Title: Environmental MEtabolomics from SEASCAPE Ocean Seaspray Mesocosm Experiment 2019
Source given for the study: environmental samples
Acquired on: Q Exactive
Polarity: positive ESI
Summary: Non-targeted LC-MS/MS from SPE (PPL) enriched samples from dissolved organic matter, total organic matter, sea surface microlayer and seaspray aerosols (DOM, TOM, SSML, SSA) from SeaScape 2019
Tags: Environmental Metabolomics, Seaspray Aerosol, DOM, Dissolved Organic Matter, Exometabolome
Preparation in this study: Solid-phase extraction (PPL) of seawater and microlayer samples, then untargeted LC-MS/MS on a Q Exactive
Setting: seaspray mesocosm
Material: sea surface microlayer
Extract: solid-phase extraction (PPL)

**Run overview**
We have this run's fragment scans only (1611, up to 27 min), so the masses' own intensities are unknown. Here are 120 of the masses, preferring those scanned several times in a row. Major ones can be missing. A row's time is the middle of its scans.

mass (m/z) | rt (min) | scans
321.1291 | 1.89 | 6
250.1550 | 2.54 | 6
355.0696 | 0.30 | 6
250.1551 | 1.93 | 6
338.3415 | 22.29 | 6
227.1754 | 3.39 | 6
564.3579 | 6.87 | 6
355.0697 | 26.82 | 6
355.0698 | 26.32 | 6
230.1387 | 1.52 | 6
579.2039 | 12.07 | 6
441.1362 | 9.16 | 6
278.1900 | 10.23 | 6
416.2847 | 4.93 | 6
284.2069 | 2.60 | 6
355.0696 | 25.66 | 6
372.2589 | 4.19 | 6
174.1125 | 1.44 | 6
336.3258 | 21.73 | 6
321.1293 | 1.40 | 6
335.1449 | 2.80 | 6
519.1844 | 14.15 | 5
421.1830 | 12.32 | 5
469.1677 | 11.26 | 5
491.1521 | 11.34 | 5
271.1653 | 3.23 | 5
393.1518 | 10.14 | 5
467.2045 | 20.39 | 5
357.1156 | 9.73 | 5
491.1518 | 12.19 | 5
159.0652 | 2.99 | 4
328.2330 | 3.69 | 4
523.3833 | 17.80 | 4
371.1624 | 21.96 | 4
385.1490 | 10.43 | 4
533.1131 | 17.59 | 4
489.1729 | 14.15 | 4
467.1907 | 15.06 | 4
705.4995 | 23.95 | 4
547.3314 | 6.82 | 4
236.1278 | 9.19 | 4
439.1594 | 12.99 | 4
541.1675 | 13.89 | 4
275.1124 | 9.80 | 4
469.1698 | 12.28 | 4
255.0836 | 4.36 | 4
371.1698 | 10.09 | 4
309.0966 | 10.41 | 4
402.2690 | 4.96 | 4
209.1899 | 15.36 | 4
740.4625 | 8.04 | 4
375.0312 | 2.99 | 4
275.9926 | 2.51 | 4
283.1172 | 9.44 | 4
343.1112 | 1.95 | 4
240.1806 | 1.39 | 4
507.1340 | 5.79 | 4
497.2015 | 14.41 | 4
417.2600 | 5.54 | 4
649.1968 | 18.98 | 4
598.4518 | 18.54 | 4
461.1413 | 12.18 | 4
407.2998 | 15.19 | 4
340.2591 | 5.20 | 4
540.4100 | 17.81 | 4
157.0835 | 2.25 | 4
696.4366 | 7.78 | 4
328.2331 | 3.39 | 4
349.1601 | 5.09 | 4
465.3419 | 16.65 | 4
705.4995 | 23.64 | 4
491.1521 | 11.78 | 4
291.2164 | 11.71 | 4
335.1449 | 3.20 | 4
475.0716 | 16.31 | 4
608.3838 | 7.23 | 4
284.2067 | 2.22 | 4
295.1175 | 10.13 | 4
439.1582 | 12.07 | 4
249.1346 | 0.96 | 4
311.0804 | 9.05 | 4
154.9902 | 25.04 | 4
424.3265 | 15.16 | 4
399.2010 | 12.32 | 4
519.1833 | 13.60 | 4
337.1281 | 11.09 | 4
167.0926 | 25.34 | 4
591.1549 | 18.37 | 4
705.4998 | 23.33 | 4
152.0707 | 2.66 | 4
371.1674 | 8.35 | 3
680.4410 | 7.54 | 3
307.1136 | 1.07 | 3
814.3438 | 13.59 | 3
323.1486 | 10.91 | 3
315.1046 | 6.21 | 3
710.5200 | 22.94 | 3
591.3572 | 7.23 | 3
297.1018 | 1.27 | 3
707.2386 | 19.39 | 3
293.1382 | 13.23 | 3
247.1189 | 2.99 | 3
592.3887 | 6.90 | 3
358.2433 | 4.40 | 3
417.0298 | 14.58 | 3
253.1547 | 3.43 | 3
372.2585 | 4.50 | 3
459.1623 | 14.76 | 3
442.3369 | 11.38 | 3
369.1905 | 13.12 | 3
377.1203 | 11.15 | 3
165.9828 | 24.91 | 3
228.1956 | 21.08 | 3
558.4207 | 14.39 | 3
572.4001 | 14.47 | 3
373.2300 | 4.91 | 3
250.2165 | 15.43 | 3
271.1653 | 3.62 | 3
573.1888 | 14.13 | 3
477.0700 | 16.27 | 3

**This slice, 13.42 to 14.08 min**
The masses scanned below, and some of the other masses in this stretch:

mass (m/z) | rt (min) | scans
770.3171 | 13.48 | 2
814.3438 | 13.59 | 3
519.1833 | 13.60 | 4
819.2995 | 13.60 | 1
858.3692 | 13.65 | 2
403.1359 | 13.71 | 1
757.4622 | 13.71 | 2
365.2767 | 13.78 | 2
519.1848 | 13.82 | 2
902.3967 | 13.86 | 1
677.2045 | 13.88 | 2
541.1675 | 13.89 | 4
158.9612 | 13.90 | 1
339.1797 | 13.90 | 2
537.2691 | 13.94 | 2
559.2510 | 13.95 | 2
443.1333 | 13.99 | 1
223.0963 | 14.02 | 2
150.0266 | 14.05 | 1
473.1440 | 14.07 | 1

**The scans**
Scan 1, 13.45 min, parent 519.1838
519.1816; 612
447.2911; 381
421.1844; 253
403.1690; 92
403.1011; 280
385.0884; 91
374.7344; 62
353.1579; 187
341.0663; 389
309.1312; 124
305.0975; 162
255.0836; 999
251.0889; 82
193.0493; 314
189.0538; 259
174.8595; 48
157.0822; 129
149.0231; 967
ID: Likely formula C24H32O11 ([M+Na]+, ion C24H32NaO11+). This scan alone may not settle the call.
Annotated peaks: m/z 149.0231 C8H5O3+; m/z 189.0538 C11H9O3+; m/z 193.0493 C10H9O4+; m/z 251.0889 C11H16NaO5+; m/z 255.0836 C10H16NaO6+; m/z 309.1312 C14H22NaO6+; m/z 353.1579 C18H25O7+; m/z 385.0884 C18H18NaO8+; m/z 421.1844 C22H29O8+ loss of C2H3NaO3; m/z 519.1816 C24H32NaO11+ (precursor)

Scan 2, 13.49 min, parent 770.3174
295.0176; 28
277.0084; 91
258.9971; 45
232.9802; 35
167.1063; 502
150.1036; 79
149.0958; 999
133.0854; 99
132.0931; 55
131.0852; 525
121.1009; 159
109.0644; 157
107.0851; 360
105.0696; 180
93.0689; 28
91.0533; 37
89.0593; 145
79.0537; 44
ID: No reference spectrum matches. Formula: undetermined. Fragments with one fitting formula: 149.0958 C10H13O+, 133.0854 C6H13O3+, 131.0852 C10H11+, 121.1009 C9H13+, 109.0644 C7H9O+, 107.0851 C8H11+, 105.0696 C8H9+, 89.0593 C4H9O2+.

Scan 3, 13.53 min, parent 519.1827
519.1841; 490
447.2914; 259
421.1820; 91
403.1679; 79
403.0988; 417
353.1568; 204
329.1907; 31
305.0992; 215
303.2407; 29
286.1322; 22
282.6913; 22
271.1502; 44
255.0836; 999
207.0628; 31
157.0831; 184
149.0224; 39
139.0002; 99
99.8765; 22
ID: Likely formula C24H32O11 ([M+Na]+, ion C24H32NaO11+). Likely class: Carboxylic acids and derivatives.
Annotated peaks: m/z 139.0002 C4H4NaO4+; m/z 157.0831 C6H14NaO3+; m/z 255.0836 C10H16NaO6+; m/z 271.1502 C12H24NaO5+; m/z 305.0992 C14H18NaO6+; m/z 353.1568 C16H26NaO7+; m/z 403.0988 C18H20NaO9+; m/z 421.1820 C20H30NaO8+ loss of C4H2O3; m/z 519.1841 C24H32NaO11+ (precursor)

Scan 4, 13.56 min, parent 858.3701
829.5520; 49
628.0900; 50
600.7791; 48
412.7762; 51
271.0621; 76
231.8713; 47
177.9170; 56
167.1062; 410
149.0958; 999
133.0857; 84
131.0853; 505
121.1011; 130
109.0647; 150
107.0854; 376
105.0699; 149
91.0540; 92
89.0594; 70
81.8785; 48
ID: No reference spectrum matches. Formula: undetermined. Fragments with one fitting formula: 149.0958 C10H13O+, 133.0857 C6H13O3+, 131.0853 C10H11+, 121.1011 C9H13+, 109.0647 C7H9O+, 107.0854 C8H11+, 105.0699 C8H9+, 91.0540 C7H7+, 89.0594 C4H9O2+.

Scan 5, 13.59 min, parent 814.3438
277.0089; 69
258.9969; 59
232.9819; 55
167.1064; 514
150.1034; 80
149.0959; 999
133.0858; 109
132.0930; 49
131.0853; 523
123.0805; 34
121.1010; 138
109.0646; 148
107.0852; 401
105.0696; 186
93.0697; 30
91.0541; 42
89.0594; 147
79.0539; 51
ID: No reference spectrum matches. Formula: undetermined. Fragments with one fitting formula: 149.0959 C10H13O+, 133.0858 C6H13O3+, 131.0853 C10H11+, 121.1010 C9H13+, 109.0646 C7H9O+, 107.0852 C8H11+, 105.0696 C8H9+, 89.0594 C4H9O2+, 79.0539 C6H7+.

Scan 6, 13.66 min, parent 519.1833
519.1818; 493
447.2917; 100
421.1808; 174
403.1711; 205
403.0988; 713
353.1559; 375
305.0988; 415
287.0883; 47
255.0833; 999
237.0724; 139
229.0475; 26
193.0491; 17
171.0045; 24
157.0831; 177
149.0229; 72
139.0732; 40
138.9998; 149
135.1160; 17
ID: Likely formula C24H32O11 ([M+Na]+, ion C24H32NaO11+).
Annotated peaks: m/z 138.9998 C4H4NaO4+; m/z 139.0732 C6H12NaO2+; m/z 149.0229 C8H5O3+; m/z 157.0831 C6H14NaO3+; m/z 237.0724 C10H14NaO5+; m/z 255.0833 C10H16NaO6+; m/z 287.0883 C14H16NaO5+; m/z 305.0988 C14H18NaO6+; m/z 353.1559 C16H26NaO7+; m/z 403.0988 C18H20NaO9+; m/z 403.1711 C20H28NaO7+; m/z 519.1818 C24H32NaO11+ (precursor)

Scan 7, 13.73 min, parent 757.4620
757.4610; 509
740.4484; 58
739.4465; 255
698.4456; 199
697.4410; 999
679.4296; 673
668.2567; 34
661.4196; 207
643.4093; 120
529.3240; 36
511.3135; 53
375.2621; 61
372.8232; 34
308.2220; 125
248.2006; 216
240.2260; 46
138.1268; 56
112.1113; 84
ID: Likely formula C42H64N2O10 ([M+H]+, ion C42H65N2O10+).
Structure candidates for C42H64N2O10 [M+H]+, most likely first: CNCCNCC1(O)C2OC(=O)C=C2C2C(CC3(O)C2(C)CCC2C3(O)CC3CC(C(C)C4CCCC4)CCC4C(O)CCC2(C=O)C34OC(C)=O)C1O (in silico), p=0.05; CNCCNCC1(O)C2OC(=O)C=C2C2C(CC3(OC(C)=O)C2(C)CCC2C3(O)CC3CC(C(C)C4CCCC4)CCC4C(O)CCC2(C=O)C34O)C1O (in silico), p=0.03; CNCCNCC1(O)C2OC(=O)C=C2C2C(CC3(O)C2(C)CCC2C3(O)CC3CC(C(C)C4CCCC4)CCC4C(OC(C)=O)CCC2(C=O)C34O)C1O (in silico), p=0.03; other, p=0.89
Annotated peaks: m/z 112.1113 C7H14N+; m/z 138.1268 C9H16N+; m/z 248.2006 C16H26NO+; m/z 308.2220 C18H30NO3+; m/z 375.2621 C22H35N2O3+; m/z 643.4093 C40H55N2O5+; m/z 661.4196 C40H57N2O6+; m/z 679.4296 C40H59N2O7+ loss of C2H6O3; m/z 697.4410 C40H61N2O8+ loss of C2H4O2; m/z 757.4610 C42H65N2O10+ (precursor)

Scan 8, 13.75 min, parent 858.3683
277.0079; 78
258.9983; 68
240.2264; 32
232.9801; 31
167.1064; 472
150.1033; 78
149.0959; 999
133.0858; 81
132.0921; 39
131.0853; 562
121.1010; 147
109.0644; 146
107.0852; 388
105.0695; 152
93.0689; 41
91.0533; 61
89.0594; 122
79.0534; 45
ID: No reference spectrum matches. Formula: undetermined. Fragments with one fitting formula: 149.0959 C10H13O+, 133.0858 C6H13O3+, 131.0853 C10H11+, 121.1010 C9H13+, 109.0644 C7H9O+, 107.0852 C8H11+, 105.0695 C8H9+, 89.0594 C4H9O2+.

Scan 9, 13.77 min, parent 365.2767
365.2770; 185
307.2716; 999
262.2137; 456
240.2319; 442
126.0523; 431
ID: Lauramidopropyl betaine, CCCCCCCCCCCC(=O)NCCC[N+](C)(C)CC(=O)[O-] or a close isomer (C19H38N2O3, [M+Na]+).
Annotated peaks: m/z 126.0523 C4H9NNaO2+; m/z 240.2319 C15H30NO+; m/z 262.2137 C15H29NNaO+; m/z 307.2716 C17H36N2NaO+ loss of C2H2O2; m/z 365.2770 C19H38N2NaO3+ (precursor)

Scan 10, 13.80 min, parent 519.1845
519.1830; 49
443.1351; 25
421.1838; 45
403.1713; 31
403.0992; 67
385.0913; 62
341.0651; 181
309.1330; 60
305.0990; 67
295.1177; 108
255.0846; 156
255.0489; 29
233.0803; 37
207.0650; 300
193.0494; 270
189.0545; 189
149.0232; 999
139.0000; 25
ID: Best ion formula, uncertain: C26H31O11+.
Annotated peaks: m/z 149.0232 C8H5O3+; m/z 189.0545 C11H9O3+; m/z 193.0494 C10H9O4+; m/z 207.0650 C11H11O4+; m/z 295.1177 C15H19O6+; m/z 309.1330 C16H21O6+; m/z 341.0651 C18H13O7+; m/z 385.0913 C20H17O8+; m/z 421.1838 C22H29O8+ loss of C4H2O3; m/z 519.1830 C26H31O11+ (precursor)

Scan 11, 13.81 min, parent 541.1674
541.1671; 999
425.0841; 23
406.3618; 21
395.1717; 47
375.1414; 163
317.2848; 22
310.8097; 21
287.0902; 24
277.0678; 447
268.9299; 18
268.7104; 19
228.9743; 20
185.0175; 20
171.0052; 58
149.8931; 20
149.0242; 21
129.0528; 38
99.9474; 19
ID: Likely formula C26H30O11 ([M+Na]+, ion C26H30NaO11+). This scan alone may not settle the call.
Annotated peaks: m/z 129.0528 C4H10NaO3+; m/z 277.0678 C12H14NaO6+; m/z 287.0902 C16H15O5+; m/z 375.1414 C18H24NaO7+; m/z 425.0841 C20H18NaO9+; m/z 541.1671 C26H30NaO11+ (precursor)

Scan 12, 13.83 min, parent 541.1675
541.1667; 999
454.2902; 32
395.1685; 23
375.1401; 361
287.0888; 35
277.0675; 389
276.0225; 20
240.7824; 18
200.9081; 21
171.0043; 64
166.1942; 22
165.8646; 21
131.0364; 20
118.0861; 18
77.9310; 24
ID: Likely formula C26H30O11 ([M+Na]+, ion C26H30NaO11+).
Annotated peaks: m/z 277.0675 C12H14NaO6+; m/z 287.0888 C14H16NaO5+; m/z 375.1401 C18H24NaO7+; m/z 395.1685 C20H27O8+; m/z 541.1667 C26H30NaO11+ (precursor)

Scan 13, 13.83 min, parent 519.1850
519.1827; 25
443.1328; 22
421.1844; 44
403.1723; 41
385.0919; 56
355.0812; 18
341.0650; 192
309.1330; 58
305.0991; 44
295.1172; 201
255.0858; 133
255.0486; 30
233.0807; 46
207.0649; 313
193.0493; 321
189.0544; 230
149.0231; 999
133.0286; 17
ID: Comes out with scan 11, and the two masses fit one molecule, C26H30O11, as [M+Na]+ there and [M+H]+ here. That would make the ion C26H31O11+.
Annotated peaks: m/z 149.0231 C8H5O3+; m/z 189.0544 C11H9O3+; m/z 193.0493 C10H9O4+; m/z 207.0649 C11H11O4+; m/z 233.0807 C13H13O4+; m/z 255.0858 C12H15O6+; m/z 295.1172 C15H19O6+; m/z 309.1330 C16H21O6+; m/z 341.0650 C18H13O7+; m/z 385.0919 C20H17O8+; m/z 421.1844 C22H29O8+ loss of C4H2O3; m/z 519.1827 C26H31O11+ (precursor)

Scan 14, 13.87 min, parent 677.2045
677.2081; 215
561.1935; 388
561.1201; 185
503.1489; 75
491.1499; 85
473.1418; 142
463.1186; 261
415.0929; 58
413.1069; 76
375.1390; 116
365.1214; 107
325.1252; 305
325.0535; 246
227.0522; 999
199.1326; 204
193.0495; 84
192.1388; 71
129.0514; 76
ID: Likely formula C30H38O16 ([M+Na]+, ion C30H38NaO16+).
Annotated peaks: m/z 129.0514 C4H10NaO3+; m/z 193.0495 C10H9O4+; m/z 199.1326 C11H19O3+; m/z 227.0522 C8H12NaO6+; m/z 325.0535 C12H14NaO9+; m/z 325.1252 C14H22NaO7+; m/z 365.1214 C18H21O8+; m/z 413.1069 C18H21O11+; m/z 463.1186 C20H24NaO11+; m/z 491.1499 C22H28NaO11+; m/z 561.1201 C24H26NaO14+; m/z 677.2081 C30H38NaO16+ (precursor)

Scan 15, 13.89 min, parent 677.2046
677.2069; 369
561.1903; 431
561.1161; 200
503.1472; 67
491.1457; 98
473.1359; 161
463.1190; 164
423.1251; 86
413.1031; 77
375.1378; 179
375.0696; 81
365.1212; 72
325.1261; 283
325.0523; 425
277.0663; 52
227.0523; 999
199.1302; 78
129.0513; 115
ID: Likely formula C30H38O16 ([M+Na]+, ion C30H38NaO16+).
Annotated peaks: m/z 129.0513 C4H10NaO3+; m/z 199.1302 C9H20NaO3+; m/z 227.0523 C8H12NaO6+; m/z 325.0523 C12H14NaO9+; m/z 325.1261 C14H22NaO7+; m/z 375.0696 C18H15O9+; m/z 413.1031 C16H22NaO11+; m/z 423.1251 C18H24NaO10+; m/z 463.1190 C20H24NaO11+; m/z 677.2069 C30H38NaO16+ (precursor)

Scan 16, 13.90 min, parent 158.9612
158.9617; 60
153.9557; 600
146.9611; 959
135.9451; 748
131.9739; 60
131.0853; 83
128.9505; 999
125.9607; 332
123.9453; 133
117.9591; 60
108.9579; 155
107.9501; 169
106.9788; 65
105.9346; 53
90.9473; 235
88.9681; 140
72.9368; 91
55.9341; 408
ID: Likely inorganic or metal-containing ion.

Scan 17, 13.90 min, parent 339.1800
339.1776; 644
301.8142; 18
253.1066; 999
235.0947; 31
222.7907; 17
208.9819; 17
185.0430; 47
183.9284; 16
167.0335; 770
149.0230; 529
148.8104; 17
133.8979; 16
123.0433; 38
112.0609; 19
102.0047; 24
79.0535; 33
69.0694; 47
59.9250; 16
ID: Likely formula C18H26O6 ([M+H]+, ion C18H27O6+).
Structure candidates for C18H26O6 [M+H]+, most likely first: bis(3-hydroxy-2,2-dimethylpropyl) benzene-1,4-dicarboxylate, CC(C)(CO)COC(=O)c1ccc(C(=O)OCC(C)(C)CO)cc1, p=0.29; bis(5-hydroxypentyl) benzene-1,4-dicarboxylate, O=C(OCCCCCO)c1ccc(C(=O)OCCCCCO)cc1, p=0.19; other, p=0.52
Annotated peaks: m/z 69.0694 C5H9+; m/z 149.0230 C8H5O3+; m/z 167.0335 C8H7O4+; m/z 253.1066 C13H17O5+ loss of C5H10O; m/z 339.1776 C18H27O6+ (precursor)

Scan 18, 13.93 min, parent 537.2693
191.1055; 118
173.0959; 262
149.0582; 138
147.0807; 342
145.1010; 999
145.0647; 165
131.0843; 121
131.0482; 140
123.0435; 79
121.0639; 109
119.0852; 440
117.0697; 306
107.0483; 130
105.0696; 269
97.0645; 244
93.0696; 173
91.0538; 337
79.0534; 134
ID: Ion formula C28H41O10+; adduct and structure open.
Annotated peaks: m/z 79.0534 C6H7+; m/z 91.0538 C7H7+; m/z 93.0696 C7H9+; m/z 97.0645 C6H9O+; m/z 105.0696 C8H9+; m/z 107.0483 C7H7O+; m/z 117.0697 C9H9+; m/z 119.0852 C9H11+; m/z 121.0639 C8H9O+; m/z 123.0435 C7H7O2+; m/z 131.0482 C9H7O+; m/z 131.0843 C10H11+; m/z 145.0647 C10H9O+; m/z 145.1010 C11H13+; m/z 147.0807 C10H11O+; m/z 173.0959 C12H13O+; m/z 191.1055 C12H15O2+

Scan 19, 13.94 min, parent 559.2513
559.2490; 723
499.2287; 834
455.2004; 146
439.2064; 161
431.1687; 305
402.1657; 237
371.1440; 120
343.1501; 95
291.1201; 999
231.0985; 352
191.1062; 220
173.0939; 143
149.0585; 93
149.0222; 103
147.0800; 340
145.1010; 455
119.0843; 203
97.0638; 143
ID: Ion formula C28H40NaO10+; adduct and structure open.
Annotated peaks: m/z 97.0638 C6H9O+; m/z 145.1010 C11H13+; m/z 147.0800 C10H11O+; m/z 149.0222 C8H5O3+; m/z 149.0585 C9H9O2+; m/z 173.0939 C10H14NaO+; m/z 191.1062 C12H15O2+; m/z 231.0985 C12H16NaO3+; m/z 291.1201 C14H20NaO5+; m/z 343.1501 C18H24NaO5+; m/z 402.1657 C22H26O7+•; m/z 431.1687 C23H27O8+; m/z 499.2287 C26H36NaO8+ loss of C2H4O2; m/z 559.2490 C28H40NaO10+ (precursor)

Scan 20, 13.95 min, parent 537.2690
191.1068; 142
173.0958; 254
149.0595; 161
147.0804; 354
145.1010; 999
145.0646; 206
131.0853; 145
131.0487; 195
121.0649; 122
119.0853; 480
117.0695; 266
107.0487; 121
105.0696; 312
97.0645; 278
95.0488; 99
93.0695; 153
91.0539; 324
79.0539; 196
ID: Ion formula C28H41O10+; adduct and structure open.
Annotated peaks: m/z 79.0539 C6H7+; m/z 91.0539 C7H7+; m/z 93.0695 C7H9+; m/z 95.0488 C6H7O+; m/z 97.0645 C6H9O+; m/z 105.0696 C8H9+; m/z 107.0487 C7H7O+; m/z 117.0695 C9H9+; m/z 119.0853 C9H11+; m/z 121.0649 C8H9O+; m/z 131.0487 C9H7O+; m/z 131.0853 C10H11+; m/z 145.0646 C10H9O+; m/z 145.1010 C11H13+; m/z 147.0804 C10H11O+; m/z 149.0595 C9H9O2+; m/z 173.0958 C12H13O+; m/z 191.1068 C12H15O2+

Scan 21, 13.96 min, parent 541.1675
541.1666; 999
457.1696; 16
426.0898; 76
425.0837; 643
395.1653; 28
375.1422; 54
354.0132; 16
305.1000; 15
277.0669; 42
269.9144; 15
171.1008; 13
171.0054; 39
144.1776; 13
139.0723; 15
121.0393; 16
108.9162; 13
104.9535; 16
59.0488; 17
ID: Likely formula C26H30O11 ([M+Na]+, ion C26H30NaO11+). Likely class: Carboxylic acids and derivatives.
Annotated peaks: m/z 277.0669 C12H14NaO6+; m/z 375.1422 C20H23O7+; m/z 425.0837 C20H18NaO9+; m/z 541.1666 C26H30NaO11+ (precursor)

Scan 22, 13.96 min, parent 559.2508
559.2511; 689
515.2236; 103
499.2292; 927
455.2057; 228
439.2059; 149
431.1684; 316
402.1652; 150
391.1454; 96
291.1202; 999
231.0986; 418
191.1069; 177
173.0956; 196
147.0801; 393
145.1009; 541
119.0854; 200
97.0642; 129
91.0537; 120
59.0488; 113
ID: Ion formula C28H40NaO10+; adduct and structure open.
Annotated peaks: m/z 59.0488 C3H7O+; m/z 91.0537 C7H7+; m/z 97.0642 C6H9O+; m/z 119.0854 C9H11+; m/z 145.1009 C11H13+; m/z 147.0801 C10H11O+; m/z 173.0956 C12H13O+; m/z 191.1069 C12H15O2+; m/z 231.0986 C12H16NaO3+; m/z 291.1202 C14H20NaO5+; m/z 455.2057 C26H31O7+; m/z 499.2292 C26H36NaO8+ loss of C2H4O2; m/z 515.2236 C26H36NaO9+ loss of C2H4O; m/z 559.2511 C28H40NaO10+ (precursor)

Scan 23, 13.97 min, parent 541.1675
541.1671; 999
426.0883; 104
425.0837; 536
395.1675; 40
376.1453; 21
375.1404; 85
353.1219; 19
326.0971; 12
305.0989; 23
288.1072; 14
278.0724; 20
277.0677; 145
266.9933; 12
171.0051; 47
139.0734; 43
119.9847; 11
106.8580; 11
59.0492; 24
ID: Likely formula C26H30O11 ([M+Na]+, ion C26H30NaO11+).
Annotated peaks: m/z 59.0492 C3H7O+; m/z 139.0734 C6H12NaO2+; m/z 277.0677 C12H14NaO6+; m/z 305.0989 C14H18NaO6+; m/z 375.1404 C18H24NaO7+; m/z 425.0837 C20H18NaO9+; m/z 541.1671 C26H30NaO11+ (precursor)

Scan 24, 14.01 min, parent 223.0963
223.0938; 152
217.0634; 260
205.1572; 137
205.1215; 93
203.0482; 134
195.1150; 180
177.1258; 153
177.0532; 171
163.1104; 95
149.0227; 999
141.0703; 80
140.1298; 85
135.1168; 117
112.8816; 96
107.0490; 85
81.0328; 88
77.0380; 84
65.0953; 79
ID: Likely formula C12H14O4 ([M+H]+, ion C12H15O4+).
Structure candidates for C12H14O4 [M+H]+, most likely first: Diethyl phthalate, CCOC(=O)c1ccccc1C(=O)OCC, p=0.43; Monobutyl phthalate, CCCCOC(=O)c1ccccc1C(=O)O, p=0.10; other, p=0.47
Annotated peaks: m/z 77.0380 C6H5+; m/z 81.0328 C5H5O+; m/z 107.0490 C7H7O+; m/z 135.1168 C10H15+ loss of C2O4; m/z 141.0703 C11H9+; m/z 149.0227 C8H5O3+ loss of C4H10O; m/z 223.0938 C12H15O4+ (precursor)

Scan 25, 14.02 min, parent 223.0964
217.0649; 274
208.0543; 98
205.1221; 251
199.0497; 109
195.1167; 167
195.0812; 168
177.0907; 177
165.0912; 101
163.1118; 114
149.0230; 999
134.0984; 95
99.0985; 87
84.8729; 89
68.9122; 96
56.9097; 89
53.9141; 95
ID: Likely formula C12H14O4 ([M+H]+, ion C12H15O4+).
Structure candidates for C12H14O4 [M+H]+, most likely first: Diethyl phthalate, CCOC(=O)c1ccccc1C(=O)OCC, p=0.43; Monobutyl phthalate, CCCCOC(=O)c1ccccc1C(=O)O, p=0.10; other, p=0.47
Annotated peaks: m/z 149.0230 C8H5O3+ loss of C4H10O; m/z 165.0912 C10H13O2+ loss of C2H2O2; m/z 177.0907 C11H13O2+ loss of CH2O2

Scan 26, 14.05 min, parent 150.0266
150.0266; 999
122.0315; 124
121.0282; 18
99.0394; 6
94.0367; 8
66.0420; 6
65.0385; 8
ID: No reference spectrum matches. Formula: undetermined. Mass differences fit CO to 122.0315.

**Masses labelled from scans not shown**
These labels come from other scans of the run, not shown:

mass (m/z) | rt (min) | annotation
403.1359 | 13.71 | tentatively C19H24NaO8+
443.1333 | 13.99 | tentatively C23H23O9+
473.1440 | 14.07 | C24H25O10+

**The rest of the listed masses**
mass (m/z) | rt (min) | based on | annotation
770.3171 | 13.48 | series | probably a PEG-type polymer or detergent, in a series 44.026 Da apart in neutral mass
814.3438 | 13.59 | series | probably a PEG-type polymer or detergent, in a series 44.026 Da apart in neutral mass
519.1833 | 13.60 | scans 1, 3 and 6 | probably C24H32O11 [M+Na]+
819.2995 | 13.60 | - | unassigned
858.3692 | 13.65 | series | probably a PEG-type polymer or detergent, in a series 44.026 Da apart in neutral mass
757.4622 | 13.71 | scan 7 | probably C42H64N2O10 [M+H]+
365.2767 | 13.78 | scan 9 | Lauramidopropyl betaine or an isomer, C19H38N2O3 [M+Na]+, usually a lab contaminant
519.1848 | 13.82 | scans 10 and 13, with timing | probably [M+H]+ of the molecule that gives 541.1675 (C26H30O11)
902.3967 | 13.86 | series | probably a PEG-type polymer or detergent, in a series 44.026 Da apart in neutral mass
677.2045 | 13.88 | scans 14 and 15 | probably C30H38O16 [M+Na]+
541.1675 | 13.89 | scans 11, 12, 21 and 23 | probably C26H30O11 [M+Na]+
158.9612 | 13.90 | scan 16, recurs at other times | probably an inorganic or metal-containing ion (perhaps background, or a peak's tail)
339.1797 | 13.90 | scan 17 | probably C18H26O6 [M+H]+
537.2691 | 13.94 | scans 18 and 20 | C28H41O10+
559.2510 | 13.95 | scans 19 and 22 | C28H40NaO10+
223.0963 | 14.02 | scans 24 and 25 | probably C12H14O4 [M+H]+
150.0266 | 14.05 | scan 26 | unassigned

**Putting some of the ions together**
- At 13.89 min, 2 masses probably come from one molecule, C26H30O11: 541.1675 [M+Na]+ and 519.1848 [M+H]+.